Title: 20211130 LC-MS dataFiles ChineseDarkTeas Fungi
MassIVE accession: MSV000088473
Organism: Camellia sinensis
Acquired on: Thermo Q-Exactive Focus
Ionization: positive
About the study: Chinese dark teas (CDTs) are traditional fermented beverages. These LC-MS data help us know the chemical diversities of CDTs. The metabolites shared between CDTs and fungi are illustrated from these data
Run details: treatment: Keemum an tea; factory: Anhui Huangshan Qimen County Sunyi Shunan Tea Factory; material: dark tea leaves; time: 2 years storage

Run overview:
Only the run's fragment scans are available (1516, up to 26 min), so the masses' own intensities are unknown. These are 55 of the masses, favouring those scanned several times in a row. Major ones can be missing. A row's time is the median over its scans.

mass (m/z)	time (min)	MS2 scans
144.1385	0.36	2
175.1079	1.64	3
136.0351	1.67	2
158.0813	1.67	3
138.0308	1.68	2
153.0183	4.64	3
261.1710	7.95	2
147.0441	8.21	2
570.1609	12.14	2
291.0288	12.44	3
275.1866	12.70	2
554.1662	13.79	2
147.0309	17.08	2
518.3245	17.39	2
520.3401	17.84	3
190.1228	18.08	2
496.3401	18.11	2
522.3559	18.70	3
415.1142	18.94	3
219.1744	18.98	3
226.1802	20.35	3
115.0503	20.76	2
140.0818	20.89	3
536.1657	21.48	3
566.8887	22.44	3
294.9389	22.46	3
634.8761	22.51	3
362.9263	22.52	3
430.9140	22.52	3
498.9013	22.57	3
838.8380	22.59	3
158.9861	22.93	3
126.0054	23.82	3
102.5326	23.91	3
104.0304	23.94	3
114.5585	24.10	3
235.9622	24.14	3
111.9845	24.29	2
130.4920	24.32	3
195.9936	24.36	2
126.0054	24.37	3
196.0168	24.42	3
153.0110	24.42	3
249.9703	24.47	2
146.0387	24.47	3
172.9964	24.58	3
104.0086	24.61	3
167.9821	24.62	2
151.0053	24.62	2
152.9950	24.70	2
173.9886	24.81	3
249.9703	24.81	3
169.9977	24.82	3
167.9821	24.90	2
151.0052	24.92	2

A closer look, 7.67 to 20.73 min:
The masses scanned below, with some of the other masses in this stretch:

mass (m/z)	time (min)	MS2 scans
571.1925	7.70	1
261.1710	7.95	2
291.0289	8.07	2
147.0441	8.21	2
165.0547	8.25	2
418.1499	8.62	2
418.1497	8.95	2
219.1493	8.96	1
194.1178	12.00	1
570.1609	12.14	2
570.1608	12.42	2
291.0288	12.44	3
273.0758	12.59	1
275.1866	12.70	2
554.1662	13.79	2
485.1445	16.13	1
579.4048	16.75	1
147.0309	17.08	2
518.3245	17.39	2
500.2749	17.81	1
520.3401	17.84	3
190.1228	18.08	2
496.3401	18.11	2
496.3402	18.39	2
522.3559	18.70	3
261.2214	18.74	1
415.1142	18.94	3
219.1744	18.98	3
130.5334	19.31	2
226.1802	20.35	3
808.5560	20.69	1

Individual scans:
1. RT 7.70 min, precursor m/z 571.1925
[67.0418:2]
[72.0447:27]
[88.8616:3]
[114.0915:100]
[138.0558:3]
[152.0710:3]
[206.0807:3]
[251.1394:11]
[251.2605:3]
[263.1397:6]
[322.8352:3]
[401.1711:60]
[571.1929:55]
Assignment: Tentative formulas, best first: C28H31N2O11+ 0.51. Assuming C28H31N2O11+: fragment formulas: 401.1711 C21H25N2O6+, 263.1397 C14H19N2O3+, 251.1394 C13H19N2O3+, 114.0915 C6H12NO+, 72.0447 C3H6NO+. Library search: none.

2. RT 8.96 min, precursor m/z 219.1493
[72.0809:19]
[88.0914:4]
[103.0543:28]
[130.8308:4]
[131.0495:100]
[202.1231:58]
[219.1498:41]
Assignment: [M+H]+ of C13H18N2O; best candidate, uncertain: Cinnamoyl putrescin, NCCCCNC(=O)C=Cc1ccccc1. Class: Cinnamic acids and derivatives.
Peaks: 219.1498 = C13H19N2O+ (precursor); 202.1231 = C13H16NO+ loss of NH3; 131.0495 = C9H7O+ loss of C4H12N2; 103.0543 = C8H7+; 72.0809 = C4H10N+
Chance of each structure for C13H18N2O [M+H]+: Cinnamoyl putrescin, NCCCCNC(=O)C=Cc1ccccc1, p=67%; other, p=33%

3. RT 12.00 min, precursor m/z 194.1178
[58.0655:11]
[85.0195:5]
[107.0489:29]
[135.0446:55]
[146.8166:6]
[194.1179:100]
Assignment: Ion C11H16NO2+, likely [M+H]+ of C11H15NO2; structure open.
Peaks: 194.1179 = C11H16NO2+ (precursor); 135.0446 = C8H7O2+ loss of C3H9N; 107.0489 = C7H7O+ loss of C4H9NO; 58.0655 = C3H8N+
Chance of each structure for C11H15NO2 [M+H]+: Butyl 4-aminobenzoate, CCCCOC(=O)c1ccc(N)cc1, p=27%; pentyl pyridine-4-carboxylate, CCCCCOC(=O)c1ccncc1, p=8%; other, p=65%

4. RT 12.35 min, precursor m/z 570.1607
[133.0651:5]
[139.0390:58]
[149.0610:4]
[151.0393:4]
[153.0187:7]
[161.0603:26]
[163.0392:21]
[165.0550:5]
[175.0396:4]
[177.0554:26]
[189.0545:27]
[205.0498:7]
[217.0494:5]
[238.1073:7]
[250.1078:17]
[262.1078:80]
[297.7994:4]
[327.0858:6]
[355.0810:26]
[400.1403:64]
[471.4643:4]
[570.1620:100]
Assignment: [M+H]+ of C28H27NO12. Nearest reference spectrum Purines V-VIII gallate, CCN1C(=O)CCC1c1c(O)cc(O)c2c1OC(c1cc(O)c(O)c(O)c1)C(OC(=O)c1cc(O)c(O)c(O)c1)C2; the fit is partial, so an isomer is as likely.
Peaks: 570.1620 = C28H28NO12+ (precursor); 400.1403 = C21H22NO7+; 355.0810 = C19H15O7+; 262.1078 = C14H16NO4+; 250.1078 = C13H16NO4+; 238.1073 = C12H16NO4+; 217.0494 = C12H9O4+; 205.0498 = C11H9O4+; 189.0545 = C11H9O3+; 177.0554 = C10H9O3+; 175.0396 = C10H7O3+; 165.0550 = C9H9O3+; 163.0392 = C9H7O3+; 161.0603 = C10H9O2+; 153.0187 = C7H5O4+; 151.0393 = C8H7O3+; 139.0390 = C7H7O3+

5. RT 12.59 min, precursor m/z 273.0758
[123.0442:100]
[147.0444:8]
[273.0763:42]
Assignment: Ion C15H13O5+, likely [M+H]+ of C15H12O5; structure open.
Peaks: 273.0763 = C15H13O5+ (precursor); 147.0444 = C9H7O2+; 123.0442 = C7H7O2+

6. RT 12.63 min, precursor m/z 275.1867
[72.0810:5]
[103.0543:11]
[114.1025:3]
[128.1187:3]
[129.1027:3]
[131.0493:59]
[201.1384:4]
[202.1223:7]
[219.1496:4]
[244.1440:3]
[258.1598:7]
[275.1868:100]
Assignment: Ion C15H23N4O+, likely [M+H]+ of C15H22N4O; structure open. Class: Cinnamic acids and derivatives.
Peaks: 275.1868 = C15H23N4O+ (precursor); 258.1598 = C15H20N3O+ loss of NH3; 244.1440 = C14H18N3O+ loss of CH5N; 219.1496 = C13H19N2O+ loss of C2H4N2; 202.1223 = C13H16NO+ loss of C2H7N3; 201.1384 = C13H17N2+ loss of C2H6N2O; 131.0493 = C9H7O+; 129.1027 = C6H13N2O+; 128.1187 = C6H14N3+; 114.1025 = C5H12N3+; 103.0543 = C8H7+; 72.0810 = C4H10N+
Chance of each structure for C15H22N4O [M+H]+: CNC(=N)NCCCCNC(=O)C=Cc1ccccc1 (in silico), p=18%; other, p=82%

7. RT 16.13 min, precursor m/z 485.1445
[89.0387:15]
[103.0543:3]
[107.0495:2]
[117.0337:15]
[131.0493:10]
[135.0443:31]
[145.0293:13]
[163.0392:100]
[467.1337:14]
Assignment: [M+H]+ of C25H24O10; a weak lead is O=C(C=Cc1ccccc1)OC1CC(O)(C(=O)O)CC(OC(=O)C=Cc2ccc(O)c(O)c2)C1O or something close to it. Class: Organooxygen compounds.
Peaks: 467.1337 = C25H23O9+ loss of H2O; 163.0392 = C9H7O3+; 145.0293 = C9H5O2+; 135.0443 = C8H7O2+; 131.0493 = C9H7O+; 117.0337 = C8H5O+; 89.0387 = C7H5+
Chance of each structure for C25H24O10 [M+H]+: O=C(C=Cc1ccccc1)OC1CC(O)(C(=O)O)CC(OC(=O)C=Cc2ccc(O)c(O)c2)C1O, p=36%; O=C(C=Cc1ccc(O)c(O)c1)OC1CC(O)(C(=O)O)CC(O)C1OC(=O)C=Cc1ccccc1 (in silico), p=6%; O=C(C=Cc1ccccc1)OC1CC(O)(C(=O)O)CC(O)C1OC(=O)C=Cc1ccc(O)c(O)c1 (in silico), p=6%; other, p=52%

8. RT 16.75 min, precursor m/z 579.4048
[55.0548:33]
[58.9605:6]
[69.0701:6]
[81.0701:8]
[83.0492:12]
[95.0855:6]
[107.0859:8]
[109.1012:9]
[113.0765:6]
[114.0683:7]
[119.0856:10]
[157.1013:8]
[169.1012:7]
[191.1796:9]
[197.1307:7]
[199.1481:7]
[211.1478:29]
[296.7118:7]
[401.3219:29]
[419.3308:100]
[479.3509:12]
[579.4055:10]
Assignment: Best ion formula, uncertain: C37H55O5+.
Peaks: 579.4055 = C37H55O5+ (precursor); 419.3308 = C30H43O+; 401.3219 = C30H41+; 211.1478 = C16H19+; 199.1481 = C15H19+; 191.1796 = C14H23+; 169.1012 = C13H13+; 157.1013 = C12H13+; 119.0856 = C9H11+; 109.1012 = C8H13+; 107.0859 = C8H11+; 95.0855 = C7H11+; 83.0492 = C5H7O+; 81.0701 = C6H9+; 69.0701 = C5H9+; 55.0548 = C4H7+

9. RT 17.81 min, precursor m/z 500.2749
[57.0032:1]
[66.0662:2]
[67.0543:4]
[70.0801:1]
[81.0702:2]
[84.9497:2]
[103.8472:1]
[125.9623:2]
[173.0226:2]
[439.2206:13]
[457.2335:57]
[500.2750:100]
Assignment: Probably LPE 18:2, C23H44NO7P, as [M+Na]+. A better scan would help confirm this.
Peaks: 500.2750 = C23H44NNaO7P+ (precursor); 457.2335 = C21H39NaO7P+ loss of C2H5N; 81.0702 = C6H9+; 67.0543 = C5H7+

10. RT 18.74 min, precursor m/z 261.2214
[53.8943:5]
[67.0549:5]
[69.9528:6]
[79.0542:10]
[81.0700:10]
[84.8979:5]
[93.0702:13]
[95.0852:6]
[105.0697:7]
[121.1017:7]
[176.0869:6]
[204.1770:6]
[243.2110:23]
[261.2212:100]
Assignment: A weak lead: FA 18:3, C18H30O2, [M+H-H2O]+.
Peaks: 261.2212 = C18H29O+ (precursor); 243.2110 = C18H27+ loss of H2O; 121.1017 = C9H13+; 105.0697 = C8H9+; 95.0852 = C7H11+; 93.0702 = C7H9+; 81.0700 = C6H9+; 79.0542 = C6H7+; 67.0549 = C5H7+

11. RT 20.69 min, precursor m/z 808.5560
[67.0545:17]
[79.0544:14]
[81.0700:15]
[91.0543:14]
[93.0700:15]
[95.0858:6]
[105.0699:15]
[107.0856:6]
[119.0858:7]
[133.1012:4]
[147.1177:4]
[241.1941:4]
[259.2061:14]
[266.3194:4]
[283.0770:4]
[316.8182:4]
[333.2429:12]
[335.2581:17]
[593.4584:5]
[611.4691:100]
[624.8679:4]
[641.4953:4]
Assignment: By mass alone: 119.0858 C9H11+, 107.0856 C8H11+, 105.0699 C8H9+, 95.0858 C7H11+, 93.0700 C7H9+, 91.0543 C7H7+, 81.0700 C6H9+, 79.0544 C6H7+, 67.0545 C5H7+. No confident formula. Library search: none.

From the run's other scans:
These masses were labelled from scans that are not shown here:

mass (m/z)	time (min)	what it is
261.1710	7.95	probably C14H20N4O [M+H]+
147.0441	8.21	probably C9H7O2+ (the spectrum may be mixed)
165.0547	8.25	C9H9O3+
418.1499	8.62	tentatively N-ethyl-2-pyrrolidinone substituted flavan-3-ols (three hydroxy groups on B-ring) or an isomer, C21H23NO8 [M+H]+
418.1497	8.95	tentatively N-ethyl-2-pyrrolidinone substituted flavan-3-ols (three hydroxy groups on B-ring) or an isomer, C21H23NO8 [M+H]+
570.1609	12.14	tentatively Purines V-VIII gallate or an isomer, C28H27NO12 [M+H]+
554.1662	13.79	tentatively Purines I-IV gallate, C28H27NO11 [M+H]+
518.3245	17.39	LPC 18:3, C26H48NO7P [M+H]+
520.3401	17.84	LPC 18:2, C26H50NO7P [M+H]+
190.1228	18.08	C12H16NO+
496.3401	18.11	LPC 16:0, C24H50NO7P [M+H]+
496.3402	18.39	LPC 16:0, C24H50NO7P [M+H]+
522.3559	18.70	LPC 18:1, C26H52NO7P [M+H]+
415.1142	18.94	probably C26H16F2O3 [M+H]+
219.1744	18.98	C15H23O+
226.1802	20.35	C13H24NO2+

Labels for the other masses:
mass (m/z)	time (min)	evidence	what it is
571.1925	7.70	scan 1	unassigned
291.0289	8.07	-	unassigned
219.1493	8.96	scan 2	tentatively Cinnamoyl putrescin, C13H18N2O [M+H]+
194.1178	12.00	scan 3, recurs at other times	probably C11H15NO2 [M+H]+ (perhaps background, or a peak's tail)
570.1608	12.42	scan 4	tentatively Purines V-VIII gallate or an isomer, C28H27NO12 [M+H]+
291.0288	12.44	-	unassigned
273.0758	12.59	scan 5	probably C15H12O5 [M+H]+
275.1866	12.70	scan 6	probably C15H22N4O [M+H]+
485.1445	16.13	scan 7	tentatively O=C(C=Cc1ccccc1)OC1CC(O)(C(=O)O)CC(OC(=O)C=Cc2ccc(O)c(O)c2)C1O or an isomer, C25H24O10 [M+H]+
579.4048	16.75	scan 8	tentatively C37H55O5+
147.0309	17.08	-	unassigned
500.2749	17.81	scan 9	likely LPE 18:2, C23H44NO7P [M+Na]+
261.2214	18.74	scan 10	tentatively FA 18:3, C18H30O2 [M+H-H2O]+
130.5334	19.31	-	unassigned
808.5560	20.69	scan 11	unassigned